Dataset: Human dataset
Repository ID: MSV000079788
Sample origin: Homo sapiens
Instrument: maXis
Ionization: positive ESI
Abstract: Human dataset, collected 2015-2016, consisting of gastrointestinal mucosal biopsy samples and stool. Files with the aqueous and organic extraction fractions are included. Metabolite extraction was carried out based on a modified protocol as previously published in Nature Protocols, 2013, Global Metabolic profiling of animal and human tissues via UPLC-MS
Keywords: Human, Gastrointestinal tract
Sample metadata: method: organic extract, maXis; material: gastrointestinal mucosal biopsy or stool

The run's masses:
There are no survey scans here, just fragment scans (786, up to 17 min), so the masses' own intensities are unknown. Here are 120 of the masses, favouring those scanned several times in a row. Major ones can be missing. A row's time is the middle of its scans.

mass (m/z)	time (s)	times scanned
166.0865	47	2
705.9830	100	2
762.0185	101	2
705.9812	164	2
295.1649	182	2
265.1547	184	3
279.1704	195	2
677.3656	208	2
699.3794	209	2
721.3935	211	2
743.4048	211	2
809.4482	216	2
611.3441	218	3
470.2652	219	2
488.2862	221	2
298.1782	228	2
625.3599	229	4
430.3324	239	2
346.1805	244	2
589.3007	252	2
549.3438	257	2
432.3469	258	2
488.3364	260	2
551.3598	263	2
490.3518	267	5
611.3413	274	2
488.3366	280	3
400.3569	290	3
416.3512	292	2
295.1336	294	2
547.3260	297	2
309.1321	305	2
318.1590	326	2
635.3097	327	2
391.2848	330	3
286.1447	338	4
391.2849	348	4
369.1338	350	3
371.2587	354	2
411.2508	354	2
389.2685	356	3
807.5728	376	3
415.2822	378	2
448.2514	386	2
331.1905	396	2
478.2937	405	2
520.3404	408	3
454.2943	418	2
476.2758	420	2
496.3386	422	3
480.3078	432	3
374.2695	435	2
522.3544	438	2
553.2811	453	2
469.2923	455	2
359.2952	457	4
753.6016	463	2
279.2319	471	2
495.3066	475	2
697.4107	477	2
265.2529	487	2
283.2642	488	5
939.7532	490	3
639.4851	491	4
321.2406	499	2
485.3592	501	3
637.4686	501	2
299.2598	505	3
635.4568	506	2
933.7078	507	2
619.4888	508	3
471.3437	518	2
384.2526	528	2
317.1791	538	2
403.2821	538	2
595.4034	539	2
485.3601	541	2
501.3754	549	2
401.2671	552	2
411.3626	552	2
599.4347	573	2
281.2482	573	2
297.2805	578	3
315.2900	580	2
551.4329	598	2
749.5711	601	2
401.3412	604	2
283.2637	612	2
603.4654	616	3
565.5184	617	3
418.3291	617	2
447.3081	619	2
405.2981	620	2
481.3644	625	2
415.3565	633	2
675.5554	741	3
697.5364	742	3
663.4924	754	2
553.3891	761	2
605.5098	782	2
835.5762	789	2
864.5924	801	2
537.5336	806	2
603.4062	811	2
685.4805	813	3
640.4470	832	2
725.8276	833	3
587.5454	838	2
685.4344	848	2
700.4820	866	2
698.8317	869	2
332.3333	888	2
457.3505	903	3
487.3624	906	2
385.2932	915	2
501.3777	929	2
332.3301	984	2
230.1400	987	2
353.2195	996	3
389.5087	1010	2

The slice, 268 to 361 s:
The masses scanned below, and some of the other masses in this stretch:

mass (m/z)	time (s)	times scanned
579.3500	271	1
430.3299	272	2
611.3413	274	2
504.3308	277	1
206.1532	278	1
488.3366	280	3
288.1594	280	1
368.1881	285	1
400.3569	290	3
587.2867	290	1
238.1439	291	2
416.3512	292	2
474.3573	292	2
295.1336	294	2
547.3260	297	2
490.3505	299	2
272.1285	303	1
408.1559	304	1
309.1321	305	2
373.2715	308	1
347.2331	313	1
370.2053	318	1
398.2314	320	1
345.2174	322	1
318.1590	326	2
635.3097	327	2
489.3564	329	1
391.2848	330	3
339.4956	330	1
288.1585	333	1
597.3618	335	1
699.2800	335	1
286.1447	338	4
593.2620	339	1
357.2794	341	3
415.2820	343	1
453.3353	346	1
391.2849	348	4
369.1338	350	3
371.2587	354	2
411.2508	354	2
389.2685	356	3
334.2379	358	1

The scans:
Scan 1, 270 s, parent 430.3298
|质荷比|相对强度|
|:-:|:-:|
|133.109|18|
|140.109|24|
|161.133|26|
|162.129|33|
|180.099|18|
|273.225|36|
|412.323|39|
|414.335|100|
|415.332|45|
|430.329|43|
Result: Best ion formula, uncertain: C27H44NO3+. Some main peaks are unassigned, so the spectrum may be mixed.

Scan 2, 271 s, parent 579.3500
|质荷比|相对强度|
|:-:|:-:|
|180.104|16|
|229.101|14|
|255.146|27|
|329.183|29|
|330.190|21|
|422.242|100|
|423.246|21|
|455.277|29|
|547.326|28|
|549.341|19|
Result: Mass differences fit CH2O to 549.341, CH4O to 547.326. No confident formula. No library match.

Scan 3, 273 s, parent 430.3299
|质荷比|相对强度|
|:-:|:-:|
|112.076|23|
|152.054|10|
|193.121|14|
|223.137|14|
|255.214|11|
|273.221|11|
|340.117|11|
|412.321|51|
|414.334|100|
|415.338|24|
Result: Best ion formula, uncertain: C27H44NO3+. A better scan would help confirm this.

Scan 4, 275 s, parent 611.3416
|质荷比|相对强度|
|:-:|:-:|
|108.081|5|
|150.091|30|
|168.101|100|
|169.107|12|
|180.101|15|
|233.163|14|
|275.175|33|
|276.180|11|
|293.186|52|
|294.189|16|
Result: Ion C33H47N4O7+, likely [M+H]+ of C33H46N4O7; structure open. Estimated probability 0.83.
Peaks: 108.081 C7H10N+ | 150.091 C9H12NO+ | 168.101 C9H14NO2+ | 180.101 C10H14NO2+ | 233.163 C14H21N2O+ | 275.175 C16H23N2O2+ | 293.186 C16H25N2O3+

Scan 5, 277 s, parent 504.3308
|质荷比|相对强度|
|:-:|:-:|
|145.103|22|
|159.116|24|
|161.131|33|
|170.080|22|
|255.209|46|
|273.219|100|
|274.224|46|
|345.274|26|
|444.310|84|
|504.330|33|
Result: Ion C29H46NO6+, likely [M+H]+ of C29H45NO6; structure open. Estimated probability 0.89.
Peaks: 159.116 C12H15+ | 161.131 C12H17+ | 170.080 C8H12NO3+ | 255.209 C19H27+ | 273.219 C19H29O+ | 444.310 C27H42NO4+ loss of C2H4O2 | 504.330 precursor
Ranked candidates for C29H45NO6 [M+H]+: 0.11 CC(=O)OC1CC(C(=O)O)CNC12OC1CC3C4CCC5CC(O)CCC5(C)C4CCC3(C)C1C2C (in silico) | 0.89 none of these

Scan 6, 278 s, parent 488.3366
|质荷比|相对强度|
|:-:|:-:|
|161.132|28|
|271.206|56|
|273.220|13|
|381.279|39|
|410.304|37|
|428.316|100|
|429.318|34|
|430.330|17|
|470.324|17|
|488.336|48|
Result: Ion C29H46NO5+, likely [M+H]+ of C29H45NO5; structure open. Estimated probability 0.96.
Peaks: 161.132 C12H17+ | 271.206 C19H27O+ | 273.220 C19H29O+ | 381.279 C26H37O2+ | 410.304 C27H40NO2+ loss of C2H6O3 | 428.316 C27H42NO3+ loss of C2H4O2 | 430.330 C27H44NO3+ loss of C2H2O2 | 470.324 C29H44NO4+ loss of H2O | 488.336 precursor

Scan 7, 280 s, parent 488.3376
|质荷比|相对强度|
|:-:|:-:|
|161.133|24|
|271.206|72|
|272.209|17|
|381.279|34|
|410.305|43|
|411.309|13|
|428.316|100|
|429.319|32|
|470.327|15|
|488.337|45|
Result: Ion C29H46NO5+, likely [M+H]+ of C29H45NO5; structure open. Estimated probability 0.97.
Peaks: 161.133 C12H17+ | 271.206 C19H27O+ | 381.279 C26H37O2+ | 410.305 C27H40NO2+ loss of C2H6O3 | 428.316 C27H42NO3+ loss of C2H4O2 | 470.327 C29H44NO4+ loss of H2O | 488.337 precursor

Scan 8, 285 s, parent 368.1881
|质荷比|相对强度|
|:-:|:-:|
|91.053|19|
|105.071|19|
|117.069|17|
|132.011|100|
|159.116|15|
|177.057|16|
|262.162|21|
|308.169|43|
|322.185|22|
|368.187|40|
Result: Best ion formula, uncertain: C19H30NO4S+. Estimated probability 0.54.
Peaks: 91.053 C7H7+ | 105.071 C8H9+ | 117.069 C9H9+ | 132.011 C4H6NO2S+ | 159.116 C12H15+ | 177.057 C7H13O3S+ | 262.162 C16H24NS+ | 308.169 C17H26NO2S+ loss of C2H4O2 | 322.185 C18H28NO2S+ loss of CH2O2 | 368.187 precursor

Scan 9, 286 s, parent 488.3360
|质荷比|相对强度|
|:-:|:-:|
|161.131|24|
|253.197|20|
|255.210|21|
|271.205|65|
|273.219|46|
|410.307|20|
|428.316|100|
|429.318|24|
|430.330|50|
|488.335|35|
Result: Ion C29H46NO5+, likely [M+H]+ of C29H45NO5; structure open. Estimated probability 0.87.
Peaks: 161.131 C12H17+ | 253.197 C19H25+ | 255.210 C19H27+ | 271.205 C19H27O+ | 273.219 C19H29O+ | 410.307 C27H40NO2+ loss of C2H6O3 | 428.316 C27H42NO3+ loss of C2H4O2 | 430.330 C27H44NO3+ loss of C2H2O2 | 488.335 precursor
Ranked candidates for C29H45NO5 [M+H]+: 0.16 CC(=O)OC1CCC2(C)C(CCC3C2CCC2(C)C3CC3OC4(OCC(C)CC4=NO)C(C)C32)C1 | 0.05 CC(=O)OC1CCC2(C)C(CCC3C2CCC2(C)C3CC3OC4(CC(C)CO4)C(=NO)C(C)C32)C1 | 0.79 none of these

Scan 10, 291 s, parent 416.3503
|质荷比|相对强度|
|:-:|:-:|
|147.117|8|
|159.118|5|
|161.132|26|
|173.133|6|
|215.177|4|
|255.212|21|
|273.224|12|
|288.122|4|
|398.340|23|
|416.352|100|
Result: Tentatively Tomatidine, CC1CCC2(NC1)OC1CC3C4CCC5CC(O)CCC5(C)C4CCC3(C)C1C2C (C27H45NO2, [M+H]+).

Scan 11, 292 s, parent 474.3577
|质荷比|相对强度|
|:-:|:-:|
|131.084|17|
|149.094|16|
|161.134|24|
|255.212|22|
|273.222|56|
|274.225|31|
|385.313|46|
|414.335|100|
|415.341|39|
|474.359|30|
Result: The ion is C29H48NO4+. Estimated probability 0.99. Class: Steroids and steroid derivatives.
Peaks: 131.084 C10H11+ | 255.212 C19H27+ | 273.222 C19H29O+ | 414.335 C27H44NO2+ loss of C2H4O2 | 474.359 precursor

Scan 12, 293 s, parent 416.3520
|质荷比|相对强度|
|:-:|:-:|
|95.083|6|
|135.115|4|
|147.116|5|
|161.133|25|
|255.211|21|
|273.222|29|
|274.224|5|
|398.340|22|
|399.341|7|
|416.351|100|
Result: Formula C27H45NO2, ion [M+H]+. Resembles Tomatidine (CC1CCC2(NC1)OC1CC3C4CCC5CC(O)CCC5(C)C4CCC3(C)C1C2C) but not peak for peak; possibly an isomer.
Peaks: 135.115 C10H15+ | 147.116 C11H15+ | 161.133 C12H17+ | 255.211 C19H27+ | 273.222 C19H29O+ | 398.340 C27H44NO+ loss of H2O | 416.351 precursor

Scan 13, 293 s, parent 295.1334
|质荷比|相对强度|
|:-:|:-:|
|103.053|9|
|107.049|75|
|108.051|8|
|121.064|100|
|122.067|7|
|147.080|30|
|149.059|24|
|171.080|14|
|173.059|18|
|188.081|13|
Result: Ion C19H19O3+, likely [M+H]+ of C19H18O3; structure open. Estimated probability 0.72.
Peaks: 103.053 C8H7+ | 107.049 C7H7O+ | 121.064 C8H9O+ | 147.080 C10H11O+ | 149.059 C9H9O2+ | 171.080 C12H11O+ | 173.059 C11H9O2+

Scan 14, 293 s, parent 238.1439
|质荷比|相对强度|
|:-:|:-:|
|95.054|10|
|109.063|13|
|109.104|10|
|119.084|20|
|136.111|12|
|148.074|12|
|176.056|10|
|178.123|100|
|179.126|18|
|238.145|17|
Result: Best ion formula, uncertain: C13H20NO3+. Estimated probability 0.80.
Peaks: 119.084 C9H11+ | 136.111 C9H14N+ | 148.074 C9H10NO+ loss of C4H10O2 | 178.123 C11H16NO+ loss of C2H4O2 | 238.145 precursor

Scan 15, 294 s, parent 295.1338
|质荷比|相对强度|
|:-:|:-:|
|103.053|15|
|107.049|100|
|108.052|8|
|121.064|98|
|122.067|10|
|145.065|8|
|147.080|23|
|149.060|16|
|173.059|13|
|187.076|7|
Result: Ion C19H19O3+, likely [M+H]+ of C19H18O3; structure open. Estimated probability 0.73.
Peaks: 103.053 C8H7+ | 107.049 C7H7O+ | 121.064 C8H9O+ | 145.065 C10H9O+ | 147.080 C10H11O+ | 149.060 C9H9O2+ | 173.059 C11H9O2+ | 187.076 C12H11O2+

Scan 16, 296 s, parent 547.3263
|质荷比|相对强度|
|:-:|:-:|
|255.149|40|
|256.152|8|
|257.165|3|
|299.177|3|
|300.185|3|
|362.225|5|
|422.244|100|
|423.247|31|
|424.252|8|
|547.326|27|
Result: Ion C32H43N4O4+, likely [M+H]+ of C32H42N4O4; structure open. Estimated probability 0.80.
Peaks: 255.149 C16H19N2O+ | 362.225 C23H28N3O+ | 547.326 precursor

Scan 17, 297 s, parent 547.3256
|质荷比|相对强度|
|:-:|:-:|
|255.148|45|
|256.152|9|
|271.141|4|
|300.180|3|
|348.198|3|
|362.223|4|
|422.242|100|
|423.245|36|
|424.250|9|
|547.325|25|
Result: Ion C32H43N4O4+, likely [M+H]+ of C32H42N4O4; structure open. Estimated probability 0.79.
Peaks: 255.148 C16H19N2O+ | 362.223 C23H28N3O+ | 422.242 C25H32N3O3+ | 547.325 precursor

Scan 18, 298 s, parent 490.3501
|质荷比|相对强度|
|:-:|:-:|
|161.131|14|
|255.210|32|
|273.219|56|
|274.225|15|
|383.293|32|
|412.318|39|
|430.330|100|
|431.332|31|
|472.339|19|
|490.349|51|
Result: Ion C29H48NO5+, likely [M+H]+ of C29H47NO5; structure open. Estimated probability 0.92.
Peaks: 161.131 C12H17+ | 255.210 C19H27+ | 273.219 C19H29O+ | 383.293 C26H39O2+ | 412.318 C27H42NO2+ loss of C2H6O3 | 430.330 C27H44NO3+ loss of C2H4O2 | 472.339 C29H46NO4+ loss of H2O | 490.349 precursor
Ranked candidates for C29H47NO5 [M+H]+: 0.15 CC(=O)OC1CC(CO)CNC12OC1CC3C4CCC5CC(O)CCC5(C)C4CCC3(C)C1C2C (in silico) | 0.03 CC(=O)OC1CCC2(C)C(CCC3C2CCC2(C)C3CC3OC4(NCC(CO)CC4O)C(C)C32)C1 (in silico) | 0.82 none of these

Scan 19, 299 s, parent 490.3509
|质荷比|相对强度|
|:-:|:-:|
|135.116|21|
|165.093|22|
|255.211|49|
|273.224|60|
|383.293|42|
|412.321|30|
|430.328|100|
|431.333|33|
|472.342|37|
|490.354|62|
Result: Best ion formula, uncertain: C29H48NO5+. Estimated probability 0.52.
Peaks: 135.116 C10H15+ | 255.211 C19H27+ | 383.293 C26H39O2+ | 412.321 C27H42NO2+ loss of C2H6O3 | 430.328 C27H44NO3+ loss of C2H4O2 | 472.342 C29H46NO4+ loss of H2O | 490.354 precursor

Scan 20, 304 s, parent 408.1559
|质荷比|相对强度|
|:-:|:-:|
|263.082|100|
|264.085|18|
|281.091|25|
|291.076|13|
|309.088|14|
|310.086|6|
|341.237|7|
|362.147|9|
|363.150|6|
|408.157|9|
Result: Ion C22H22N3O5+, likely [M+H]+ of C22H21N3O5; structure open. Estimated probability 0.81.
Peaks: 281.091 C16H13N2O3+ | 291.076 C17H11N2O3+ | 310.086 C21H12NO2+ | 362.147 C21H20N3O3+ loss of CH2O2 | 408.157 precursor
Ranked candidates for C22H21N3O5 [M+H]+: 0.21 CC(C)C(NC(=O)c1cc2c([nH]c3ccccc32)c(-c2ccc(CO)o2)n1)C(=O)O (in silico) | 0.79 none of these

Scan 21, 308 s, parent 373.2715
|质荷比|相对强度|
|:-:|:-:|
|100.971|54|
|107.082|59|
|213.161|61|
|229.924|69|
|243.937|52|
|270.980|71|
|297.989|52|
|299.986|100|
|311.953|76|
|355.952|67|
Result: Best ion formula, uncertain: C24H37O3+. A better scan would help confirm this. Some main peaks are unassigned, so the spectrum may be mixed.

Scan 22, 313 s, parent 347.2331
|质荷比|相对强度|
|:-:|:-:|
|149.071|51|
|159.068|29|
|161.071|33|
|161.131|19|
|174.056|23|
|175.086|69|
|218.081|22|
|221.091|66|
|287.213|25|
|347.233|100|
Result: Best ion formula, uncertain: C20H31N2O3+. Estimated probability 0.52.
Peaks: 149.071 C8H9N2O+ | 161.071 C9H9N2O+ | 161.131 C12H17+ | 175.086 C10H11N2O+ | 218.081 C12H12NO3+ | 221.091 C11H13N2O3+ | 287.213 C18H27N2O+ loss of C2H4O2 | 347.233 precursor

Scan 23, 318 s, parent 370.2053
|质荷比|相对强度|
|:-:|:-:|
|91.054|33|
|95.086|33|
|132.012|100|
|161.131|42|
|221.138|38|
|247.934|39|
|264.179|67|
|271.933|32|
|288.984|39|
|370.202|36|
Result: Fragments with one fitting formula: 95.086 C7H11+. Tentative formulas, best first: C19H32NO4S+, score 0.26. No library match.

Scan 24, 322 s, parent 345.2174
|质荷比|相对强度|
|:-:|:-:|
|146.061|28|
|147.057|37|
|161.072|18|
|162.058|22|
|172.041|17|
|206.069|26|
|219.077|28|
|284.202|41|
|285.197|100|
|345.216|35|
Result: Ion C20H29N2O3+, likely [M+H]+ of C20H28N2O3; structure open. Estimated probability 0.82.
Peaks: 146.061 C9H8NO+ | 161.072 C9H9N2O+ | 219.077 C11H11N2O3+ | 284.202 C19H26NO+ loss of CH3NO2 | 285.197 C18H25N2O+ loss of C2H4O2 | 345.216 precursor

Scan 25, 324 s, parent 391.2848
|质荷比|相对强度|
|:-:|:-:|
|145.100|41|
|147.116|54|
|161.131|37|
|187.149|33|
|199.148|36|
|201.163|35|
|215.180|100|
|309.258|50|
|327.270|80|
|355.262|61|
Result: Neutral formula C24H38O4 ([M+H]+); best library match 12-Ketolithocholic acid, SMILES CC(CCC(=O)O)C1CCC2C3CCC4CC(O)CCC4(C)C3CC(=O)C12C.
Peaks: 145.100 C11H13+ | 147.116 C11H15+ | 161.131 C12H17+ | 187.149 C14H19+ | 199.148 C15H19+ | 201.163 C15H21+ | 215.180 C16H23+ | 309.258 C23H33+ | 327.270 C23H35O+ loss of CH2O2 + H2O | 355.262 C24H35O2+ loss of 2 H2O

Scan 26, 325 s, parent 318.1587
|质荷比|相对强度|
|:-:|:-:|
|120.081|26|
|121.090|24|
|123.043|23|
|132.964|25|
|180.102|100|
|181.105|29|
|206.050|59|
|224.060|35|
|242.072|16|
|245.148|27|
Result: Fragments with one fitting formula: 120.081 C8H10N+. Commonly read as 120.081 (phenylalanine immonium), though other structures fit. No confident formula. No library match.

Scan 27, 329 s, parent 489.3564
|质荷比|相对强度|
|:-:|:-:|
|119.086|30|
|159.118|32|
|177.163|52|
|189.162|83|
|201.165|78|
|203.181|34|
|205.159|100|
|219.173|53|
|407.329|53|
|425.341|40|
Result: [M+H]+ of C30H48O5; probably euscaphic acid, CC1CCC2(C(=O)O)CCC3(C)C(=CCC4C5(C)CC(O)C(O)C(C)(C)C5CCC43C)C2C1(C)O or a near isomer. Estimated probability 0.88.
Peaks: 119.086 C9H11+ | 159.118 C12H15+ | 177.163 C13H21+ | 189.162 C14H21+ | 201.165 C15H21+ | 203.181 C15H23+ | 205.159 C14H21O+ | 219.173 C15H23O+ | 407.329 C29H43O+ | 425.341 C29H45O2+ loss of CH2O2 + H2O
Ranked candidates for C30H48O5 [M+H]+: 0.23 euscaphic acid, CC1CCC2(C(=O)O)CCC3(C)C(=CCC4C5(C)CC(O)C(O)C(C)(C)C5CCC43C)C2C1(C)O | 0.07 arjunic acid, CC1(C)CCC2(C(=O)O)CCC3(C)C(=CCC4C5(C)CC(O)C(O)C(C)(C)C5CCC43C)C2C1O | 0.04 CC(C(=O)O)C1(O)CCC2C3=CCC4C5(C)CC(O)C(O)C(C)(C)C5CCC4(C)C3(C)CCC21C | 0.04 CC1(C)CCC2(C(=O)O)CCC3(C)C(=CCC4C5(C)CC(O)C(O)C(C)(C)C5CCC43C)C2(O)C1 | 0.62 none of these

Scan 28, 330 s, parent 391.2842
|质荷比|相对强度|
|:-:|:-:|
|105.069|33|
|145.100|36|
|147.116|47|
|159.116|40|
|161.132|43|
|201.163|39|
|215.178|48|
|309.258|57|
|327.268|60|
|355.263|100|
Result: C24H38O4, seen as [M+H]+. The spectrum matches 12-Ketolithocholic acid, CC(CCC(=O)O)C1CCC2C3CCC4CC(O)CCC4(C)C3CC(=O)C12C (MSI level 2).
Peaks: 105.069 C8H9+ | 145.100 C11H13+ | 147.116 C11H15+ | 159.116 C12H15+ | 161.132 C12H17+ | 201.163 C15H21+ | 215.178 C16H23+ | 309.258 C23H33+ | 327.268 C23H35O+ loss of CH2O2 + H2O | 355.263 C24H35O2+ loss of 2 H2O

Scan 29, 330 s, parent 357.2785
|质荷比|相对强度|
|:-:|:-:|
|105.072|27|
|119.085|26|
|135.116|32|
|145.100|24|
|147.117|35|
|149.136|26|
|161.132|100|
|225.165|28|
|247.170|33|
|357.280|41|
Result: The ion is C24H37O2+.

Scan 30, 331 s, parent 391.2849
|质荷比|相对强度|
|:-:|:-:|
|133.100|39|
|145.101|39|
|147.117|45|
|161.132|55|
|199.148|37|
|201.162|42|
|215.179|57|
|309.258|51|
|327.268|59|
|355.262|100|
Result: 12-Ketolithocholic acid, C24H38O4, [M+H]+, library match (level 2). SMILES C1CC(O)CC2CCC3C(CC(=O)C4(C)C(C(C)CCC(=O)O)CCC34)C12C.
Peaks: 133.100 C10H13+ | 145.101 C11H13+ | 147.117 C11H15+ | 161.132 C12H17+ | 199.148 C15H19+ | 201.162 C15H21+ | 215.179 C16H23+ | 309.258 C23H33+ | 327.268 C23H35O+ loss of CH2O2 + H2O | 355.262 C24H35O2+ loss of 2 H2O

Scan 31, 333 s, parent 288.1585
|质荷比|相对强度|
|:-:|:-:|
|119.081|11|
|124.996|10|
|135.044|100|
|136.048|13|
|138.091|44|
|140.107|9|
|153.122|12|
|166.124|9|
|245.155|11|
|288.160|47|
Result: Tentatively Piperanine, O=C(C=CCCc1ccc2c(c1)OCO2)N1CCCCC1 (C17H21NO3, [M+H]+). Estimated probability 0.58.
Peaks: 135.044 C8H7O2+ | 138.091 C8H12NO+ | 140.107 C8H14NO+ | 245.155 C16H21O2+ loss of HNCO | 288.160 precursor
Ranked candidates for C17H21NO3 [M+H]+: 0.58 Piperanine, O=C(C=CCCc1ccc2c(c1)OCO2)N1CCCCC1 | 0.42 none of these

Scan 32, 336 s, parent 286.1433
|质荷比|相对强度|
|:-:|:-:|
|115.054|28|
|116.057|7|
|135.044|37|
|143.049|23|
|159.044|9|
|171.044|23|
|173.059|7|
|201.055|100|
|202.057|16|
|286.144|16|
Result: Formula C17H19NO3, ion [M+H]+. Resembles Piperine (O=C(C=CC=Cc1ccc2c(c1)OCO2)N1CCCCC1) but not peak for peak; possibly an isomer.
Peaks: 115.054 C9H7+ | 135.044 C8H7O2+ | 143.049 C10H7O+ | 159.044 C10H7O2+ | 171.044 C11H7O2+ | 173.059 C11H9O2+ | 201.055 C12H9O3+ loss of C5H11N | 286.144 precursor

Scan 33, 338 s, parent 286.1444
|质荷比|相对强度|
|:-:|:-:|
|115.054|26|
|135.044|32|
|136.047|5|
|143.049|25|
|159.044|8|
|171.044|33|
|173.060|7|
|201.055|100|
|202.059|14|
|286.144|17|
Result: Tentative: Piperine (C17H19NO3, [M+H]+), O=C(C=CC=Cc1ccc2c(c1)OCO2)N1CCCCC1, or a close isomer.
Peaks: 115.054 C9H7+ | 135.044 C8H7O2+ | 143.049 C10H7O+ | 159.044 C10H7O2+ | 171.044 C11H7O2+ | 173.060 C11H9O2+ | 201.055 C12H9O3+ loss of C5H11N | 286.144 precursor

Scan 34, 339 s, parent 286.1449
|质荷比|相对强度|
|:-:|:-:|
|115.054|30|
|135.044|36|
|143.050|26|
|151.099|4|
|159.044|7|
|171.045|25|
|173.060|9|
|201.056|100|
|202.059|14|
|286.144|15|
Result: [M+H]+, C17H19NO3, O=C(C=CC=Cc1ccc2c(c1)OCO2)N1CCCCC1, Piperine [level 2].
Peaks: 115.054 C9H7+ | 135.044 C8H7O2+ | 143.050 C10H7O+ | 159.044 C10H7O2+ | 171.045 C11H7O2+ | 173.060 C11H9O2+ | 201.056 C12H9O3+ loss of C5H11N | 286.144 precursor

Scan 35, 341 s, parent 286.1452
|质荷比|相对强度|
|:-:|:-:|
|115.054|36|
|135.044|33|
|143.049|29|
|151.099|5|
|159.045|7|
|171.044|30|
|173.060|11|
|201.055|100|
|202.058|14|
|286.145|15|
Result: Level 2: Piperine | C17H19NO3 | [M+H]+ | O=C(C=CC=Cc1ccc2c(c1)OCO2)N1CCCCC1.
Peaks: 115.054 C9H7+ | 135.044 C8H7O2+ | 143.049 C10H7O+ | 159.045 C10H7O2+ | 171.044 C11H7O2+ | 173.060 C11H9O2+ | 201.055 C12H9O3+ loss of C5H11N | 286.145 precursor

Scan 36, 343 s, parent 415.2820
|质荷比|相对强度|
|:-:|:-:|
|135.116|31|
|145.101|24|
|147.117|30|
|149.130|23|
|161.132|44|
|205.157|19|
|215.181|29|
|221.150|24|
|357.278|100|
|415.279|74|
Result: Best ion formula, uncertain: C24H40NaO4+. Estimated probability 0.84.
Peaks: 135.116 C10H15+ | 145.101 C11H13+ | 147.117 C11H15+ | 161.132 C12H17+ | 221.150 C12H22NaO2+ | 415.279 precursor
Ranked candidates for C24H40O4 [M+Na]+: 0.07 Deoxycholic acid, CC(CCC(=O)O)C1CCC2C3CCC4CC(O)CCC4(C)C3CC(O)C12C | 0.03 ChenoDeoxyCholic acid, CC(CCC(=O)O)C1CCC2C3C(O)CC4CC(O)CCC4(C)C3CCC12C | 0.90 none of these

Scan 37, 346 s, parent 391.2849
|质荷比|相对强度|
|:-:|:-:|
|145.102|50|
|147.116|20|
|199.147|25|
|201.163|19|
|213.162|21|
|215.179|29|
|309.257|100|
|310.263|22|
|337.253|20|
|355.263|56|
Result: Neutral formula C24H38O4 ([M+H]+); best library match 12-Ketolithocholic acid, SMILES CC(CCC(=O)O)C1CCC2C3CCC4CC(O)CCC4(C)C3CC(=O)C12C.
Peaks: 145.102 C11H13+ | 147.116 C11H15+ | 199.147 C15H19+ | 201.163 C15H21+ | 213.162 C16H21+ | 215.179 C16H23+ | 309.257 C23H33+ | 337.253 C24H33O+ loss of 3 H2O | 355.263 C24H35O2+ loss of 2 H2O

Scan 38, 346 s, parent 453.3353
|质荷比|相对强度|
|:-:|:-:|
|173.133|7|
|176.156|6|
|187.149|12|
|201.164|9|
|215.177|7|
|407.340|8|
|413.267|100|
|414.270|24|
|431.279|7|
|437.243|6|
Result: Best ion formula, uncertain: C30H45O3+. Some main peaks are unassigned, so the spectrum may be mixed.

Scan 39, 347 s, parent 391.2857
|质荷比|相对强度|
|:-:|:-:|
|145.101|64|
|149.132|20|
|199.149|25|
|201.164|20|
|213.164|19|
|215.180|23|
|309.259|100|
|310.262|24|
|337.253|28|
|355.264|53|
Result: [M+H]+, C24H38O4, C(=O)(O)CCC(C)C1CCC2C3CCC4CC(O)CCC4(C)C3CC(=O)C12C, 12-Ketolithocholic acid [level 2].
Peaks: 145.101 C11H13+ | 149.132 C11H17+ | 199.149 C15H19+ | 201.164 C15H21+ | 213.164 C16H21+ | 215.180 C16H23+ | 309.259 C23H33+ | 337.253 C24H33O+ loss of 3 H2O | 355.264 C24H35O2+ loss of 2 H2O

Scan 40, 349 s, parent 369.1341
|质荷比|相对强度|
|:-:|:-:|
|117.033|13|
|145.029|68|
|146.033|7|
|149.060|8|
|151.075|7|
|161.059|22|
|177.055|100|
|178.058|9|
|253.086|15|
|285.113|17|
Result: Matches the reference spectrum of curcumin. Formula C21H20O6, ion [M+H]+, structure COc1cc(C=CC(=O)CC(=O)C=Cc2ccc(O)c(OC)c2)ccc1O. Alternative with the same formula: COc1cc(C=CC(=O)C=C(O)C=Cc2ccc(O)c(OC)c2)ccc1O.
Peaks: 117.033 C8H5O+ | 145.029 C9H5O2+ | 149.060 C9H9O2+ | 151.075 C9H11O2+ | 161.059 C10H9O2+ | 177.055 C10H9O3+ | 253.086 C16H13O3+ | 285.113 C17H17O4+ loss of C4H4O2

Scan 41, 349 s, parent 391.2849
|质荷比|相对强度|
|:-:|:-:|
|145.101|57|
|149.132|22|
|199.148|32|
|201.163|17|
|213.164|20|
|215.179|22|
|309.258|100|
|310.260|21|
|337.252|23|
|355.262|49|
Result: [M+H]+, C24H38O4, CC(CCC(=O)O)C1CCC2C3CCC4CC(O)CCC4(C)C3CC(=O)C12C, 12-Ketolithocholic acid [level 2].
Peaks: 145.101 C11H13+ | 149.132 C11H17+ | 199.148 C15H19+ | 201.163 C15H21+ | 213.164 C16H21+ | 215.179 C16H23+ | 309.258 C23H33+ | 337.252 C24H33O+ loss of 3 H2O | 355.262 C24H35O2+ loss of 2 H2O

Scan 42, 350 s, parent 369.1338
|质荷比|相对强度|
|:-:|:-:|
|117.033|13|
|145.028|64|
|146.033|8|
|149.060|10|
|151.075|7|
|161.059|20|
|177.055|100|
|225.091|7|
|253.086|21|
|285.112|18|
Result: curcumin, C21H20O6, [M+H]+, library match (level 2). SMILES COc1cc(C=CC(=O)CC(=O)C=Cc2ccc(O)c(OC)c2)ccc1O Ambiguous: COc1cc(C=CC(=O)C=C(O)C=Cc2ccc(O)c(OC)c2)ccc1O fits too.
Peaks: 117.033 C8H5O+ | 145.028 C9H5O2+ | 149.060 C9H9O2+ | 151.075 C9H11O2+ | 161.059 C10H9O2+ | 177.055 C10H9O3+ | 225.091 C15H13O2+ | 253.086 C16H13O3+ | 285.112 C17H17O4+ loss of C4H4O2

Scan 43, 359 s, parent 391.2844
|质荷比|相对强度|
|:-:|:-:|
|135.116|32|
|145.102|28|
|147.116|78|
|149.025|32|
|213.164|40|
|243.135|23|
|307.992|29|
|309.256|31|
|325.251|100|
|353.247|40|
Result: Ion C24H39O4+, likely [M+H]+ of C24H38O4; structure open. Estimated probability 0.86.
Peaks: 135.116 C10H15+ | 145.102 C11H13+ | 147.116 C11H15+ | 213.164 C16H21+ | 309.256 C23H33+ | 325.251 C23H33O+
Ranked candidates for C24H38O4 [M+H]+: 0.33 12-Ketolithocholic acid, CC(CCC(=O)O)C1CCC2C3CCC4CC(O)CCC4(C)C3CC(=O)C12C | 0.11 7beta-Hydroxy-12-oxo-5beta-cholan-24-oic Acid, CC(CCC(=O)O)C1CCC2C3C(O)CC4CCCCC4(C)C3CC(=O)C12C | 0.56 none of these

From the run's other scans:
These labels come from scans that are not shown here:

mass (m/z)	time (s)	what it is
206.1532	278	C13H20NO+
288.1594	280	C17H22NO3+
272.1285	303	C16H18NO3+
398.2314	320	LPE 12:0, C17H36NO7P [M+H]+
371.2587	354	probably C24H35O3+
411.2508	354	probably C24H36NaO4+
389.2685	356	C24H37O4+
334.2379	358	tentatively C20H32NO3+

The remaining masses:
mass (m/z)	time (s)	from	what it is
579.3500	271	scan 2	unknown
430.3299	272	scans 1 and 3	tentatively C27H44NO3+ (the spectrum may be mixed)
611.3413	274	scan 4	probably C33H46N4O7 [M+H]+
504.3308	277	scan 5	probably C29H45NO6 [M+H]+
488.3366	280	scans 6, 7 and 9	probably C29H45NO5 [M+H]+
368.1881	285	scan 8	tentatively C19H30NO4S+
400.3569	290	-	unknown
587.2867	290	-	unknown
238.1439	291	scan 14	tentatively C13H20NO3+
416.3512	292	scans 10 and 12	tentatively Tomatidine, C27H45NO2 [M+H]+
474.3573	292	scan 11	C29H48NO4+
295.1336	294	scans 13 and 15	probably C19H18O3 [M+H]+
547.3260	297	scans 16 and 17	probably C32H42N4O4 [M+H]+
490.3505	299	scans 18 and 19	probably C29H47NO5 [M+H]+
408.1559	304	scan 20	probably C22H21N3O5 [M+H]+
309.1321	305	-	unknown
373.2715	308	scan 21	tentatively C24H37O3+ (the spectrum may be mixed)
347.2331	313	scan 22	tentatively C20H31N2O3+
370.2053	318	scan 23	unknown
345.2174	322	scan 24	probably C20H28N2O3 [M+H]+
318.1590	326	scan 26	unknown
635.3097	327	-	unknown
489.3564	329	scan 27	likely euscaphic acid or an isomer, C30H48O5 [M+H]+
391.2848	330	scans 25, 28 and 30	putatively 12-Ketolithocholic acid, C24H38O4 [M+H]+
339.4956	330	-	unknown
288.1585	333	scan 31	tentatively Piperanine, C17H21NO3 [M+H]+
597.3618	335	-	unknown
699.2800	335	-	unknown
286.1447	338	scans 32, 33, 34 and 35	putatively Piperine, C17H19NO3 [M+H]+
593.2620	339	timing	probably [2M+Na]+ of the molecule that gives 286.1447 (putatively Piperine)
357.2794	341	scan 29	probably C24H37O2+
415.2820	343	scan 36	tentatively C24H40NaO4+
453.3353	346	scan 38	tentatively C30H45O3+ (the spectrum may be mixed)
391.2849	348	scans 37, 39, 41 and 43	putatively 12-Ketolithocholic acid, C24H38O4 [M+H]+
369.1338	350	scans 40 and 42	putatively curcumin or an isomer, C21H20O6 [M+H]+

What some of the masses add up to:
- At 338 s, 2 masses probably come from one molecule, putatively Piperine (C17H19NO3): 286.1447 [M+H]+ and 593.2620 [2M+Na]+.